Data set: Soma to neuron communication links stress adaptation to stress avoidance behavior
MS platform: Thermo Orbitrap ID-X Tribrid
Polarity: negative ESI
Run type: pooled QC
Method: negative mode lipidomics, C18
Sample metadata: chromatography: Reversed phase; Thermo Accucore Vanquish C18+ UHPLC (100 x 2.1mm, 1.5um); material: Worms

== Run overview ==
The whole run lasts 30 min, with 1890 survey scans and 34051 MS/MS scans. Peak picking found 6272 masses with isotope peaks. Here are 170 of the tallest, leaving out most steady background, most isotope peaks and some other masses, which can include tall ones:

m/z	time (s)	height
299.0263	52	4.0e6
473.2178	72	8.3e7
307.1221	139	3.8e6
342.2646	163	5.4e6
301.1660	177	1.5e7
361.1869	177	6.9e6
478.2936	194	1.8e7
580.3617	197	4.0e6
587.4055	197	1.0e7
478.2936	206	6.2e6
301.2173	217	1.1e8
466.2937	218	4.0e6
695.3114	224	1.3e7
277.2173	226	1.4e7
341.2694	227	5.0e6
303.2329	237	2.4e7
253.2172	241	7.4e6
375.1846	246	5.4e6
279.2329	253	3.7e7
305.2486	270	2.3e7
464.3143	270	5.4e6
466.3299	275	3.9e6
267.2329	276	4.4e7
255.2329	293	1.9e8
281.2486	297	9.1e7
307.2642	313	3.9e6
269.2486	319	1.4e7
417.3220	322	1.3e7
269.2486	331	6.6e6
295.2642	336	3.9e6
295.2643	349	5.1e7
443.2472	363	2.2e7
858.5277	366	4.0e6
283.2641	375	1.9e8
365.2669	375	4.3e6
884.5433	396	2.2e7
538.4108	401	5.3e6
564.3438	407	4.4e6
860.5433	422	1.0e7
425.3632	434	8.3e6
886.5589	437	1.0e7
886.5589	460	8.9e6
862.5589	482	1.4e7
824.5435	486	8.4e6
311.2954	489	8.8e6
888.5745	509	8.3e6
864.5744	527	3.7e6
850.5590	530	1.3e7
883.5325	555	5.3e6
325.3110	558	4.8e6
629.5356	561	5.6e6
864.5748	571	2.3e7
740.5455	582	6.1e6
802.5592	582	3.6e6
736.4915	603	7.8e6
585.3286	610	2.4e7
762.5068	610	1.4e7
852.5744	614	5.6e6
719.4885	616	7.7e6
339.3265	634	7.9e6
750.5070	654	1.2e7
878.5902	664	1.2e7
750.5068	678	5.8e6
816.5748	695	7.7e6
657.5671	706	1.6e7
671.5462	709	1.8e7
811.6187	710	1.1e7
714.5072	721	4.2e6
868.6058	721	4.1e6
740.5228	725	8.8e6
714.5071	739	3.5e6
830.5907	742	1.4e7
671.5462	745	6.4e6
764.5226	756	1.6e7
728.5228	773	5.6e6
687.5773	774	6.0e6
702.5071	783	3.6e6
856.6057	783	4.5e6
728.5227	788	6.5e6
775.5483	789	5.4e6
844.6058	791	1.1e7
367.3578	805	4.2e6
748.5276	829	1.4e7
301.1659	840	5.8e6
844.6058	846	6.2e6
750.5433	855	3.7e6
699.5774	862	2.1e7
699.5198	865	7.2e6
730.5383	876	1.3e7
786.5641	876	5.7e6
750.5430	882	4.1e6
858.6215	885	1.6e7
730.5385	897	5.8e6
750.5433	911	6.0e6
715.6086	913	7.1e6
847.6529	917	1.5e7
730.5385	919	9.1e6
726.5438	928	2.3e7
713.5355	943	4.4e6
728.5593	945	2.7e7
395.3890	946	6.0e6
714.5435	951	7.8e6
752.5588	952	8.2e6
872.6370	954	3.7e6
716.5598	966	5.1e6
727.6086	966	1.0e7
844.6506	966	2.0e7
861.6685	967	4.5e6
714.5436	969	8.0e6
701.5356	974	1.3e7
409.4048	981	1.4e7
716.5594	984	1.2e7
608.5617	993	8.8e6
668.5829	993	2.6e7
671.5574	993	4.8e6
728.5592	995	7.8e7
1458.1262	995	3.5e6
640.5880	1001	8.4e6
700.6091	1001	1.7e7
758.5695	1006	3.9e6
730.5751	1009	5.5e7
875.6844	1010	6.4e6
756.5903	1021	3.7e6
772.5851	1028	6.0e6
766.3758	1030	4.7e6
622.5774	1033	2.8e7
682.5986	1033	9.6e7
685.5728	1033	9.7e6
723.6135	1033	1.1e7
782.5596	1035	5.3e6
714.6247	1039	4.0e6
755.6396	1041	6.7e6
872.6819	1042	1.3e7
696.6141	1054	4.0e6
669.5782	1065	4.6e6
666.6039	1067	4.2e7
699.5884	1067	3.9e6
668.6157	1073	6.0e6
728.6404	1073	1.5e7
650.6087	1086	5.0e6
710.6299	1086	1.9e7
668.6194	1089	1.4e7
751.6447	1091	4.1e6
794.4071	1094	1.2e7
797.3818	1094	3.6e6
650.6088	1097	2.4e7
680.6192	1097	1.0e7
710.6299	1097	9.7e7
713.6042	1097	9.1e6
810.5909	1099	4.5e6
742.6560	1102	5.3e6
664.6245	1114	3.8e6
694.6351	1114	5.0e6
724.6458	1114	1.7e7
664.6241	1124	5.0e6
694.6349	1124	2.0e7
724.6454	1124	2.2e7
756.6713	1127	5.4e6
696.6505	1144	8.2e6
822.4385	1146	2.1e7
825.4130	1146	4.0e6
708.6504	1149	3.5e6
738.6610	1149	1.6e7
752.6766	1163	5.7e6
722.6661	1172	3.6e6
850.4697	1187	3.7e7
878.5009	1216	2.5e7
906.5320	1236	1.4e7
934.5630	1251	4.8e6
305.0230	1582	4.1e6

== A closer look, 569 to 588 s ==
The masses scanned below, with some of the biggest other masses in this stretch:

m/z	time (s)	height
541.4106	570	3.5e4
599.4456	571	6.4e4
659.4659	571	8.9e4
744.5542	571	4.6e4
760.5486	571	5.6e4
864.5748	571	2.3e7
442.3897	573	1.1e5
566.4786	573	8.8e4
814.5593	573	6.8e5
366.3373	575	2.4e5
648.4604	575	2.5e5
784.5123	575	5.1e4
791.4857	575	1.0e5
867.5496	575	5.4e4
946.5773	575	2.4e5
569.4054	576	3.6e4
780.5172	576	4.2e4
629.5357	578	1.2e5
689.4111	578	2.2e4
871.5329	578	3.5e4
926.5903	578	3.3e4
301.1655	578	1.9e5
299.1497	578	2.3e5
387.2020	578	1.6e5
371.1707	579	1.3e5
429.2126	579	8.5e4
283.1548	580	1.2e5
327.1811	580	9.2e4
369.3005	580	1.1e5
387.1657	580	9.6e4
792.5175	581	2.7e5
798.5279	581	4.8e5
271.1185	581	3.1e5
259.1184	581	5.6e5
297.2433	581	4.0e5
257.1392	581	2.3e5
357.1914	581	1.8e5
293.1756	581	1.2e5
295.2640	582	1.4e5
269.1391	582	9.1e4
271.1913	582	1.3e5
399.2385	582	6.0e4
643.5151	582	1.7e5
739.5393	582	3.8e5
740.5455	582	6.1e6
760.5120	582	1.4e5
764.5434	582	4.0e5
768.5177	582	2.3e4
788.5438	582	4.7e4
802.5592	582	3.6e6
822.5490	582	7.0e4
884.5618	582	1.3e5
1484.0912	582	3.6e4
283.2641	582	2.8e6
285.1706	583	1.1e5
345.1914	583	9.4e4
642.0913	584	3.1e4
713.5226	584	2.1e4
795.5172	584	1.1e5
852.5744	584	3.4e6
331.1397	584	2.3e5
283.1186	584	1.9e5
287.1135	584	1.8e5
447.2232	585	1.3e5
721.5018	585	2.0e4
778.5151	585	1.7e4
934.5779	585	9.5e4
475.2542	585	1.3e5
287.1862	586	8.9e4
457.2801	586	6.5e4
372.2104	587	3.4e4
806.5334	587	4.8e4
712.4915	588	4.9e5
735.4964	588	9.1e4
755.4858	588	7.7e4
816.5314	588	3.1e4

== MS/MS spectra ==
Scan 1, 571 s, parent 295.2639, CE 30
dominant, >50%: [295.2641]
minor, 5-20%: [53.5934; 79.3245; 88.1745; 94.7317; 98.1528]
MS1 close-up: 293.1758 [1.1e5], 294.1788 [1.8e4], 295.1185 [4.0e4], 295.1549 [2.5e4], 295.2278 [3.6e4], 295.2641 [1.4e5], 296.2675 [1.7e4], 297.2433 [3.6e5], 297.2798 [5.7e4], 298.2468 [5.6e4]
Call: Ion formula C19H35O2-; adduct and structure open. This scan alone may not settle the call.

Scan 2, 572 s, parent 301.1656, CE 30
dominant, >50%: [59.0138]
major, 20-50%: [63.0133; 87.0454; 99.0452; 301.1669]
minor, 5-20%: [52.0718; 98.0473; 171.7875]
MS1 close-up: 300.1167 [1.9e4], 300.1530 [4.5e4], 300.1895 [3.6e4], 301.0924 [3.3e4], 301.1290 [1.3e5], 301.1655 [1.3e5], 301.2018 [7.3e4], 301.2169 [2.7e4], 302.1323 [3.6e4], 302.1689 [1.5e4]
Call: Ion formula C15H25O6-; adduct and structure open.
Peak assignments:
- m/z 59.0138 C2H3O2-
- m/z 87.0454 C4H7O2-
- m/z 99.0452 C5H7O2-
- m/z 301.1669 C15H25O6- precursor

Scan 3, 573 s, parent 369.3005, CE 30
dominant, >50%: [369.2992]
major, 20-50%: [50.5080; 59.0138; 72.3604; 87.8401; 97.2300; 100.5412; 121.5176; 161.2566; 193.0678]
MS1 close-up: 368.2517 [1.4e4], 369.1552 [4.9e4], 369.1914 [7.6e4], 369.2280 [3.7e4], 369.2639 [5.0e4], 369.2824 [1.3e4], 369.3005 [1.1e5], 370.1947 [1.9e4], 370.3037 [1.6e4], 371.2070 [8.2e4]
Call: Ion formula C22H41O4-; adduct and structure open. This scan alone may not settle the call. Some main peaks are unassigned, so the spectrum may be mixed. The spectrum may be mixed.

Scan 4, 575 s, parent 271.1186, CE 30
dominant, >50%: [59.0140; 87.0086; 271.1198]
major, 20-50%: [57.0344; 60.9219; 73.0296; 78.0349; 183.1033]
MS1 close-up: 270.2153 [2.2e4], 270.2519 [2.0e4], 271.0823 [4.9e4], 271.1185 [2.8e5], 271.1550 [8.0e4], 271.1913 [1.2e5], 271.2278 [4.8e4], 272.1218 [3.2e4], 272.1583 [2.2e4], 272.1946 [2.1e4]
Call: Ion formula C13H19O6-; adduct and structure open.
Peak assignments:
- m/z 57.0344 C3H5O-
- m/z 59.0140 C2H3O2-
- m/z 73.0296 C3H5O2-
- m/z 87.0086 C3H3O3-
- m/z 183.1033 C10H15O3- loss of C3H4O3
- m/z 271.1198 C13H19O6- precursor

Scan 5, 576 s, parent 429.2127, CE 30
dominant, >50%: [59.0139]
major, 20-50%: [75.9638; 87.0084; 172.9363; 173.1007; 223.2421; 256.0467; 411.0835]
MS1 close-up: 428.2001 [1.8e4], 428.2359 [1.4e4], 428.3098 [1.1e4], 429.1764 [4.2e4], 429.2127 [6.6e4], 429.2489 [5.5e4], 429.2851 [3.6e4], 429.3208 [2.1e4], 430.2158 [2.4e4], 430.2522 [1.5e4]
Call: Ion formula probably C21H33O9-. This scan alone may not settle the call. The spectrum may be mixed.

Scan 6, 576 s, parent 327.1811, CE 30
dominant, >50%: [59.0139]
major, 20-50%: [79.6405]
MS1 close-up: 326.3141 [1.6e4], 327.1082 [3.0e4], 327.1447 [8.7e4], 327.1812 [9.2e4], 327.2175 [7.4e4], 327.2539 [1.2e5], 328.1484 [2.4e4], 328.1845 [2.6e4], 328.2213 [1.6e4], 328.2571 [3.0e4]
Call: Ion formula probably C17H27O6-. This scan alone may not settle the call. The spectrum may be mixed.
Peak assignments:
- m/z 59.0139 C2H3O2-

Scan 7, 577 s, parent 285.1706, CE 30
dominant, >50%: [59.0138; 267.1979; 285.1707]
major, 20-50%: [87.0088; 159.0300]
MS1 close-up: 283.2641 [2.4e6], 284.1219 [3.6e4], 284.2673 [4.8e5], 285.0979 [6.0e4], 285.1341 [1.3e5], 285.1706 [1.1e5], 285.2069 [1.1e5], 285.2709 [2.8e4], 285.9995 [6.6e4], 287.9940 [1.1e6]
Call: Ion formula probably C15H25O5-. The spectrum may be mixed.
Peak assignments:
- m/z 59.0138 C2H3O2-
- m/z 87.0088 C3H3O3-
- m/z 159.0300 C6H7O5-
- m/z 285.1707 C15H25O5- precursor

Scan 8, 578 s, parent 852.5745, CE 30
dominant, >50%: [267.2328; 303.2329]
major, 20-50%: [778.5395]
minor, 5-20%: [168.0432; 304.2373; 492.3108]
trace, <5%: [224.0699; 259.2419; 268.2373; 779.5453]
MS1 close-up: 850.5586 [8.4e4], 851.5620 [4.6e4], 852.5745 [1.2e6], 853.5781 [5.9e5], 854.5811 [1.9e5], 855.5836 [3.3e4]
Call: Level 3: PC 17:1_20:4 | C45H80NO8P | [M+CH3COO]-. Chain lengths come from the fragments; sn-positions and double-bond positions are open.
Peak assignments:
- m/z 168.0432 C4H11NO4P-
- m/z 267.2328 C17H31O2-
- m/z 303.2329 C20H31O2-
- m/z 492.3108 C24H47NO7P-
- m/z 778.5395 C44H77NO8P- loss of C3H6O2

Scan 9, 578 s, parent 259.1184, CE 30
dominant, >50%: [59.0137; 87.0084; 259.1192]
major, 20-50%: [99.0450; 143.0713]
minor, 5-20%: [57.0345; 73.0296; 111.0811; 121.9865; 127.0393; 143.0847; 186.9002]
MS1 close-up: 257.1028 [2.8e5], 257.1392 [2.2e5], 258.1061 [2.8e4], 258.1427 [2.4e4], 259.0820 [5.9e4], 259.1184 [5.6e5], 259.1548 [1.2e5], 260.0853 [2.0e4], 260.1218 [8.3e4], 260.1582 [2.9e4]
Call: Ion formula C12H19O6-; adduct and structure open.
Peak assignments:
- m/z 57.0345 C3H5O-
- m/z 59.0137 C2H3O2-
- m/z 73.0296 C3H5O2-
- m/z 87.0084 C3H3O3-
- m/z 99.0450 C5H7O2-
- m/z 111.0811 C7H11O-
- m/z 127.0393 C6H7O3-
- m/z 143.0713 C7H11O3-
- m/z 259.1192 C12H19O6- precursor

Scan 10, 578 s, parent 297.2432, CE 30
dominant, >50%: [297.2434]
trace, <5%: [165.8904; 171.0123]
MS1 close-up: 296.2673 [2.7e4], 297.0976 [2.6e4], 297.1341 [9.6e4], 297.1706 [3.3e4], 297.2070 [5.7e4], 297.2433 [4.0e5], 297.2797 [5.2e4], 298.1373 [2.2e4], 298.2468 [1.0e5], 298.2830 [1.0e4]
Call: Ion formula probably C18H33O3-. This scan alone may not settle the call.

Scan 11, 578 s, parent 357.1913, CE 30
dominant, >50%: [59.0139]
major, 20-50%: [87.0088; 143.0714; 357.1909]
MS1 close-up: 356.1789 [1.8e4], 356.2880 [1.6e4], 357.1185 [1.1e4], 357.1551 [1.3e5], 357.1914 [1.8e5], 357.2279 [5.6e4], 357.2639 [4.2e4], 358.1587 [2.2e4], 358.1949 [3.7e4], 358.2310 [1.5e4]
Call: Ion formula C18H29O7-; adduct and structure open.
Peak assignments:
- m/z 59.0139 C2H3O2-
- m/z 87.0088 C3H3O3-
- m/z 143.0714 C7H11O3-
- m/z 357.1909 C18H29O7- precursor

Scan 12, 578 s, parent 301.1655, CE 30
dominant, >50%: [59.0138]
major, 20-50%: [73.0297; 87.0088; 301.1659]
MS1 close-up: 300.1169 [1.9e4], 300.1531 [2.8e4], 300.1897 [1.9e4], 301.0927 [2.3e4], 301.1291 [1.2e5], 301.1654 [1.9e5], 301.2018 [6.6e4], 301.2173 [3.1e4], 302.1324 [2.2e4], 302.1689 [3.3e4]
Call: Ion formula C15H25O6-; adduct and structure open.
Peak assignments:
- m/z 59.0138 C2H3O2-
- m/z 73.0297 C3H5O2-
- m/z 87.0088 C3H3O3-
- m/z 301.1659 C15H25O6- precursor

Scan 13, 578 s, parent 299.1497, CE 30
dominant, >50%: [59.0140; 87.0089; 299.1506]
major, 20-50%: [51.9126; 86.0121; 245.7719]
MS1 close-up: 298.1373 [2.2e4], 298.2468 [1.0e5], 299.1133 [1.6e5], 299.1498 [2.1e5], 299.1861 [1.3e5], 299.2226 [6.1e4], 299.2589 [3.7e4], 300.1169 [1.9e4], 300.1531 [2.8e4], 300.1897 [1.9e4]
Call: Ion formula C15H23O6-; adduct and structure open. This scan alone may not settle the call. The spectrum may be mixed.
Peak assignments:
- m/z 59.0140 C2H3O2-
- m/z 87.0089 C3H3O3-
- m/z 299.1506 C15H23O6- precursor

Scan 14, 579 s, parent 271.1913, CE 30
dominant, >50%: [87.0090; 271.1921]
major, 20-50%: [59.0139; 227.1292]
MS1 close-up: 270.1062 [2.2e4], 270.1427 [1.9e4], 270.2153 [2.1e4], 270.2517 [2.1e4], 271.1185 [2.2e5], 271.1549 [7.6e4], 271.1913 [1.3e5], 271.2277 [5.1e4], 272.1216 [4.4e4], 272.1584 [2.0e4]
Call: Ion formula C15H27O4-; adduct and structure open.
Peak assignments:
- m/z 59.0139 C2H3O2-
- m/z 87.0090 C3H3O3-
- m/z 227.1292 C12H19O4- loss of C3H8
- m/z 271.1921 C15H27O4- precursor

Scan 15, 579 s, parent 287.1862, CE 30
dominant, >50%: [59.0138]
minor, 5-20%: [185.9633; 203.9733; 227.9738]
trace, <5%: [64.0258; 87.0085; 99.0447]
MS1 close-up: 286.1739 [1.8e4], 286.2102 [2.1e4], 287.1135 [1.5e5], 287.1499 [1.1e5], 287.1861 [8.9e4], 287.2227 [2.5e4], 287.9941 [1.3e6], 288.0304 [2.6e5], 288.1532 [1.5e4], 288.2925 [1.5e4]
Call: Ion formula C15H27O5-; adduct and structure open. This scan alone may not settle the call. The spectrum may be mixed.
Peak assignments:
- m/z 59.0138 C2H3O2-
- m/z 87.0085 C3H3O3-

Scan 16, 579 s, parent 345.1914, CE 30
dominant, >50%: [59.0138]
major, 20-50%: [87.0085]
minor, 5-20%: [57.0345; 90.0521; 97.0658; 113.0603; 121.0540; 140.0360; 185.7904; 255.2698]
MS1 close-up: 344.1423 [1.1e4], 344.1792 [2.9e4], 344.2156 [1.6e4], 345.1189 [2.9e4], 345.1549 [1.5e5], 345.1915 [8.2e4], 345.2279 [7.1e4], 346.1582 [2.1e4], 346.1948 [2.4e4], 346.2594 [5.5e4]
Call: Ion formula C17H29O7-; adduct and structure open.
Peak assignments:
- m/z 57.0345 C3H5O-
- m/z 59.0138 C2H3O2-
- m/z 87.0085 C3H3O3-
- m/z 97.0658 C6H9O-
- m/z 113.0603 C6H9O2-

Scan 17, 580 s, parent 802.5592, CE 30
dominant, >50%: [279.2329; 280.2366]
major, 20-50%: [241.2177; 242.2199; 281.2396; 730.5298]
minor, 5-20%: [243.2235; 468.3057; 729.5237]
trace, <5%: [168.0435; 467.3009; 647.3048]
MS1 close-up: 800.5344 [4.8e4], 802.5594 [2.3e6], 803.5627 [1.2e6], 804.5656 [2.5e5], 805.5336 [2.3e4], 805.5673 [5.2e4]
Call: C43H81NO10P-; most likely C42H80NO8P as [M+HCOO]-. No structure assigned.

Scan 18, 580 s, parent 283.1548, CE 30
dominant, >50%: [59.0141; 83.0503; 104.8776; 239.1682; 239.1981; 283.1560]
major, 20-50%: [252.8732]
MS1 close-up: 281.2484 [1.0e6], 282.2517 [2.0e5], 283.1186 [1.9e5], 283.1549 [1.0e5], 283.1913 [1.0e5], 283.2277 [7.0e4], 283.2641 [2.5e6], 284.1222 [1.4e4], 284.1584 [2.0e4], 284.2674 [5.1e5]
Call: Ion formula C15H23O5-; adduct and structure open. This scan alone may not settle the call. The spectrum may be mixed.

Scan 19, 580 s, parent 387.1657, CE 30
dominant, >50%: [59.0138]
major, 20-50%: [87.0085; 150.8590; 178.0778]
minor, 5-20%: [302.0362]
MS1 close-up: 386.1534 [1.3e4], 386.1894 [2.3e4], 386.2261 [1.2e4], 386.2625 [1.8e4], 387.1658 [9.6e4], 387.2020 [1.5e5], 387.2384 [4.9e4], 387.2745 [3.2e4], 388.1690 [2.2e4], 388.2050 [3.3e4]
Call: Ion formula probably C18H27O9-. The spectrum may be mixed.
Peak assignments:
- m/z 59.0138 C2H3O2-
- m/z 87.0085 C3H3O3-
- m/z 178.0778 C14H10-•

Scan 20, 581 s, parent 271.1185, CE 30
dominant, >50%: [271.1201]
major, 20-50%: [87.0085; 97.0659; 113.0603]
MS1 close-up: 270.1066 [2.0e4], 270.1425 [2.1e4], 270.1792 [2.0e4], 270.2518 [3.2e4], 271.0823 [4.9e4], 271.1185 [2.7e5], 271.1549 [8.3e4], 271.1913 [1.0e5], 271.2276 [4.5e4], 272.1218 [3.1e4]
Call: Ion formula C13H19O6-; adduct and structure open.
Peak assignments:
- m/z 87.0085 C3H3O3-
- m/z 97.0659 C6H9O-
- m/z 113.0603 C6H9O2-
- m/z 271.1201 C13H19O6- precursor

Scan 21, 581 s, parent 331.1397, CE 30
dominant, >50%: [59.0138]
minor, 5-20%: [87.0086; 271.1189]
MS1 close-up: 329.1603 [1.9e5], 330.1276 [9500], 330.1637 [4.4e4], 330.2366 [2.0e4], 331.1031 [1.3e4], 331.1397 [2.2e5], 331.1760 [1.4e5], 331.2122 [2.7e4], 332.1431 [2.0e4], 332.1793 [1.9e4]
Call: Ion formula C15H23O8-; adduct and structure open.
Peak assignments:
- m/z 59.0138 C2H3O2-
- m/z 87.0086 C3H3O3-
- m/z 271.1189 C13H19O6- loss of C2H4O2

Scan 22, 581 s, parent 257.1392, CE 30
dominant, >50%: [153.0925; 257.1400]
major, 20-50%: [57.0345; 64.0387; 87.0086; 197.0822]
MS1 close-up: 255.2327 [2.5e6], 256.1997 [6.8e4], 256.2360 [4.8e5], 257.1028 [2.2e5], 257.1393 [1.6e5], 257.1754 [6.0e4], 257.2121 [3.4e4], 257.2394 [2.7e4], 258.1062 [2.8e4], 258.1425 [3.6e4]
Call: Ion formula C13H21O5-; adduct and structure open.
Peak assignments:
- m/z 57.0345 C3H5O-
- m/z 87.0086 C3H3O3-
- m/z 153.0925 C9H13O2-
- m/z 197.0822 C10H13O4- loss of C3H8O
- m/z 257.1400 C13H21O5- precursor

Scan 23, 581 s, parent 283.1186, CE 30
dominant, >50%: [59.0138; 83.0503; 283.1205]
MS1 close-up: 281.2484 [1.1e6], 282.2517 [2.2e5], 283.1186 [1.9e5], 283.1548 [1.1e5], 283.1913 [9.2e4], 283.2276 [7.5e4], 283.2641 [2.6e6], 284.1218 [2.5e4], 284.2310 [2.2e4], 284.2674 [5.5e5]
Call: Ion formula C14H19O6-; adduct and structure open.
Peak assignments:
- m/z 59.0138 C2H3O2-
- m/z 83.0503 C5H7O-
- m/z 283.1205 C14H19O6- precursor

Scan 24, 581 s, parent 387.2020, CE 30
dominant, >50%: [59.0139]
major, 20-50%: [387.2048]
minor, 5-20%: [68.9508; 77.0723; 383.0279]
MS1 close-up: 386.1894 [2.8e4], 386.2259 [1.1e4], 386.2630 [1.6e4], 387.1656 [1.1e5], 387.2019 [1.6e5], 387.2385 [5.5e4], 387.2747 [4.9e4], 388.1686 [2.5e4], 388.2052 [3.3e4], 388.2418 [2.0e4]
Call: Ion formula probably C19H31O8-. The spectrum may be mixed.
Peak assignments:
- m/z 59.0139 C2H3O2-
- m/z 387.2048 C19H31O8- precursor

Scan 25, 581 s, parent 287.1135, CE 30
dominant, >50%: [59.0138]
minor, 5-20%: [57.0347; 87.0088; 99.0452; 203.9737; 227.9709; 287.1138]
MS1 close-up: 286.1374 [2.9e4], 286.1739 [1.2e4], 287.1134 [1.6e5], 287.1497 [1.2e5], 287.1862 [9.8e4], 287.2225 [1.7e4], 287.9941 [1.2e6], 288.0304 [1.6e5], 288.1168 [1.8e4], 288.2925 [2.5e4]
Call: Ion formula probably C13H19O7-. The spectrum may be mixed.
Peak assignments:
- m/z 57.0347 C3H5O-
- m/z 59.0138 C2H3O2-
- m/z 87.0088 C3H3O3-
- m/z 99.0452 C5H7O2-
- m/z 287.1138 C13H19O7- precursor

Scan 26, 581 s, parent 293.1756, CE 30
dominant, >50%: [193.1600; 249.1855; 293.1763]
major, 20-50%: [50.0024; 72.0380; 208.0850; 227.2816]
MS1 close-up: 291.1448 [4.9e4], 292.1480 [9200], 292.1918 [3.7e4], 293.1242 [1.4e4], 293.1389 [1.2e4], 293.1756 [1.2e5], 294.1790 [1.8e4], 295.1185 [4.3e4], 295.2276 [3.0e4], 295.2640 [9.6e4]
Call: Ion formula probably C17H25O4-.
Peak assignments:
- m/z 193.1600 C13H21O-
- m/z 249.1855 C16H25O2- loss of CO2
- m/z 293.1763 C17H25O4- precursor

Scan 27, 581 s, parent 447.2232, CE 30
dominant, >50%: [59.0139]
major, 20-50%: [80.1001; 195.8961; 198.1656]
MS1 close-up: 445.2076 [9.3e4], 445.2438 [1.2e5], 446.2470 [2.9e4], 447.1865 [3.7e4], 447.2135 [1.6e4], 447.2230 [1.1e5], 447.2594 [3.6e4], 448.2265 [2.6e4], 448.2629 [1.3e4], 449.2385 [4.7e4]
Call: Ion formula C21H35O10-; adduct and structure open. This scan alone may not settle the call.
Peak assignments:
- m/z 59.0139 C2H3O2-

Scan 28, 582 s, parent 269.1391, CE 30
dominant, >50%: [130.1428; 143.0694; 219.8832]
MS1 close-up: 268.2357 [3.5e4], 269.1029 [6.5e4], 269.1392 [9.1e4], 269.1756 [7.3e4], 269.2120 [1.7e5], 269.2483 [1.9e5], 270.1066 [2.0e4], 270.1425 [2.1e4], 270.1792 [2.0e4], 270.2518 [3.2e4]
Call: Ion formula probably C14H21O5-. This scan alone may not settle the call. The spectrum may be mixed.

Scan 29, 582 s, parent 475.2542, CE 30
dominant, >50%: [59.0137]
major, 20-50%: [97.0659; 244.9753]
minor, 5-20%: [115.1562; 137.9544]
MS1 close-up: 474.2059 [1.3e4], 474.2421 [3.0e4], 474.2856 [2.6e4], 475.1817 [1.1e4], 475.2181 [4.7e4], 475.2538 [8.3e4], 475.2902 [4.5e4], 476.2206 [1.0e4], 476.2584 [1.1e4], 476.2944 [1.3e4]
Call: Ion formula C23H39O10-; adduct and structure open. This scan alone may not settle the call. The spectrum may be mixed.
Peak assignments:
- m/z 59.0137 C2H3O2-
- m/z 97.0659 C6H9O-

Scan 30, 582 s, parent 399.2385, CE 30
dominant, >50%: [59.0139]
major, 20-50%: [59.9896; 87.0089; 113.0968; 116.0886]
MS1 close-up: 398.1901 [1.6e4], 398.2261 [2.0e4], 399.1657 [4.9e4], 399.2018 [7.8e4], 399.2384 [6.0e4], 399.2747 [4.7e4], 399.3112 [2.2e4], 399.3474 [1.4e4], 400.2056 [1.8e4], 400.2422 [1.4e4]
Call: Ion formula C21H35O7-; adduct and structure open.
Peak assignments:
- m/z 59.0139 C2H3O2-
- m/z 87.0089 C3H3O3-
- m/z 113.0968 C7H13O-

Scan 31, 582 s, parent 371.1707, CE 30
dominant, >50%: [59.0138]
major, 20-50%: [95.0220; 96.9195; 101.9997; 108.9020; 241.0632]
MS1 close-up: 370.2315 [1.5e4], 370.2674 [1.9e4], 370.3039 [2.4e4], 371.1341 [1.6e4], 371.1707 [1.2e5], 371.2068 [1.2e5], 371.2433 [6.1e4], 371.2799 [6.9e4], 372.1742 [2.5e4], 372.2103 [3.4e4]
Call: Ion formula probably C18H27O8-. This scan alone may not settle the call. Some main peaks are unassigned, so the spectrum may be mixed. The spectrum may be mixed.

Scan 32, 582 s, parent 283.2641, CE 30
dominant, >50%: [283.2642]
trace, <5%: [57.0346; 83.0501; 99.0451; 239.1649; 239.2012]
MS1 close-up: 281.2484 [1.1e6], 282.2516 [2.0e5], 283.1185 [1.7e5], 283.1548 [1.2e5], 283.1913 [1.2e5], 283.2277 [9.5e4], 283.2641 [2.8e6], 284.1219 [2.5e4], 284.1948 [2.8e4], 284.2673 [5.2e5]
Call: Ion formula C18H35O2-; adduct and structure open. Class: Fatty Acyls. Possibly formed in the source.
Peak assignments:
- m/z 57.0346 C3H5O-
- m/z 83.0501 C5H7O-
- m/z 99.0451 C5H7O2-
- m/z 239.2012 C15H27O2- loss of C3H8
- m/z 283.2642 C18H35O2- precursor

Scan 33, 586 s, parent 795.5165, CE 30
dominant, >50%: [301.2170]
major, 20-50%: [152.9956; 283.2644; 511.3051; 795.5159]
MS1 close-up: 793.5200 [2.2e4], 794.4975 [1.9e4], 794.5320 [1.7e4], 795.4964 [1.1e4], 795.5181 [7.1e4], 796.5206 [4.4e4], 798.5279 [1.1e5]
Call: Ion formula probably C44H76O10P-.
Peak assignments:
- m/z 152.9956 C3H6O5P-
- m/z 283.2644 C18H35O2-
- m/z 301.2170 C20H29O2-
- m/z 511.3051 C24H48O9P-
- m/z 795.5159 C44H76O10P- precursor

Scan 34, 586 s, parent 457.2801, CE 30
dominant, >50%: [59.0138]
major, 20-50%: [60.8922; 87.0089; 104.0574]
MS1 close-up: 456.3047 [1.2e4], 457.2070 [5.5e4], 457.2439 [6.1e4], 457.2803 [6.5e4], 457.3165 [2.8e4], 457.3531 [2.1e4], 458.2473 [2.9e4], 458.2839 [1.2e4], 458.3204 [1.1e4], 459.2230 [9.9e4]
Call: Ion formula C24H41O8-; adduct and structure open. Possibly formed in the source.
Peak assignments:
- m/z 59.0138 C2H3O2-
- m/z 87.0089 C3H3O3-

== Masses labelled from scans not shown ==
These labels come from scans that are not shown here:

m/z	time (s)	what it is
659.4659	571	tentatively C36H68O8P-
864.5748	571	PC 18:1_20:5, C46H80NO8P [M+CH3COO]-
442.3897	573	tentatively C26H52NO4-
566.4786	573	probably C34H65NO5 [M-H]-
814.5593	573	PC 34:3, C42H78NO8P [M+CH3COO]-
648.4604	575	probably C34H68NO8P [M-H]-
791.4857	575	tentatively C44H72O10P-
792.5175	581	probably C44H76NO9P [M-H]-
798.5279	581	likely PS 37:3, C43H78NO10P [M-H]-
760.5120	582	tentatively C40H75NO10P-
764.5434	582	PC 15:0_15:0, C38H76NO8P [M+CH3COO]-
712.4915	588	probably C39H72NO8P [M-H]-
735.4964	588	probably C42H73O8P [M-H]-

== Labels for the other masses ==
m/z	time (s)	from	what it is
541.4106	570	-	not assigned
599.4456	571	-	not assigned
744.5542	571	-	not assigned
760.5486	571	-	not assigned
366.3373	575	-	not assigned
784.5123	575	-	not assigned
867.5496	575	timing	probably [M+NO3]- of the molecule that gives 864.5748 (PC 18:1_20:5)
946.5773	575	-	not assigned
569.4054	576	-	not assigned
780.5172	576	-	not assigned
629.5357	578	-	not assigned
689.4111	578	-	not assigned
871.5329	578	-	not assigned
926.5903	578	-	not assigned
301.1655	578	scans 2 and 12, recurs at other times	C15H25O6- (perhaps background, or a peak's tail)
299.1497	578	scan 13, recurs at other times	probably C15H23O6- (the spectrum may be mixed) (perhaps background, or a peak's tail)
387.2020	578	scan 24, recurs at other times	tentatively C19H31O8- (the spectrum may be mixed) (perhaps background, or a peak's tail)
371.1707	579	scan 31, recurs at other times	tentatively C18H27O8- (the spectrum may be mixed) (perhaps background, or a peak's tail)
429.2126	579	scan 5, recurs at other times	tentatively C21H33O9- (the spectrum may be mixed) (perhaps background, or a peak's tail)
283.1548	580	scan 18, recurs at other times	probably C15H23O5- (the spectrum may be mixed) (perhaps background, or a peak's tail)
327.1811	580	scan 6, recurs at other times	tentatively C17H27O6- (the spectrum may be mixed) (perhaps background, or a peak's tail)
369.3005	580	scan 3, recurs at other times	probably C22H41O4- (the spectrum may be mixed) (perhaps background, or a peak's tail)
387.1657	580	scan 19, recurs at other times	tentatively C18H27O9- (the spectrum may be mixed) (perhaps background, or a peak's tail)
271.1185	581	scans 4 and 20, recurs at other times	C13H19O6- (perhaps background, or a peak's tail)
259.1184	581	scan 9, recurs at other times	C12H19O6- (perhaps background, or a peak's tail)
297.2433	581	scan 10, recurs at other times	tentatively C18H33O3- (perhaps background, or a peak's tail)
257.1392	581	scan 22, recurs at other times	C13H21O5- (perhaps background, or a peak's tail)
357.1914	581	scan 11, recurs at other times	C18H29O7- (perhaps background, or a peak's tail)
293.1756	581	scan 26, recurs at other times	tentatively C17H25O4- (perhaps background, or a peak's tail)
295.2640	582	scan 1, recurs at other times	probably C19H35O2- (perhaps background, or a peak's tail)
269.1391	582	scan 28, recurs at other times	tentatively C14H21O5- (the spectrum may be mixed) (perhaps background, or a peak's tail)
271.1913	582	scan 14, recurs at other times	C15H27O4- (perhaps background, or a peak's tail)
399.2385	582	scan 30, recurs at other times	C21H35O7- (perhaps background, or a peak's tail)
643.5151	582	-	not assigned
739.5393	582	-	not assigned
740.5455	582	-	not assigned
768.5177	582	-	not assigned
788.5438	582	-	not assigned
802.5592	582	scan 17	probably C42H80NO8P [M+HCOO]-
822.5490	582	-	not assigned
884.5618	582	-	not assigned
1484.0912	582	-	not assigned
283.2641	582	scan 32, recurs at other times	C18H35O2- (perhaps background, or a peak's tail)
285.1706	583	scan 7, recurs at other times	tentatively C15H25O5- (the spectrum may be mixed) (perhaps background, or a peak's tail)
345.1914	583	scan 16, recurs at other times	C17H29O7- (perhaps background, or a peak's tail)
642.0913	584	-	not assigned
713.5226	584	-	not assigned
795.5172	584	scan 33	tentatively C44H76O10P-
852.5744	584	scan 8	PC 17:1_20:4, C45H80NO8P [M+CH3COO]-
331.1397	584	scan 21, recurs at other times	C15H23O8- (perhaps background, or a peak's tail)
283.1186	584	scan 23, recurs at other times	C14H19O6- (perhaps background, or a peak's tail)
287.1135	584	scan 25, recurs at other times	tentatively C13H19O7- (the spectrum may be mixed) (perhaps background, or a peak's tail)
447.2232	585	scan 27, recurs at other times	probably C21H35O10- (perhaps background, or a peak's tail)
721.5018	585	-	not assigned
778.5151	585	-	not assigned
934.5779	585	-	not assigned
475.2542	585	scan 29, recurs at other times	probably C23H39O10- (the spectrum may be mixed) (perhaps background, or a peak's tail)
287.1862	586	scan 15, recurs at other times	probably C15H27O5- (the spectrum may be mixed) (perhaps background, or a peak's tail)
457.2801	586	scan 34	C24H41O8-
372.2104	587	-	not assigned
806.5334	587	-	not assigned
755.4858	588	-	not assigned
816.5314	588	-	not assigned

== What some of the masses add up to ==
- At 571 s, 2 masses probably come from one molecule, PC 18:1_20:5 (C46H80NO8P): 864.5748 [M+CH3COO]- and 867.5496 [M+NO3]-.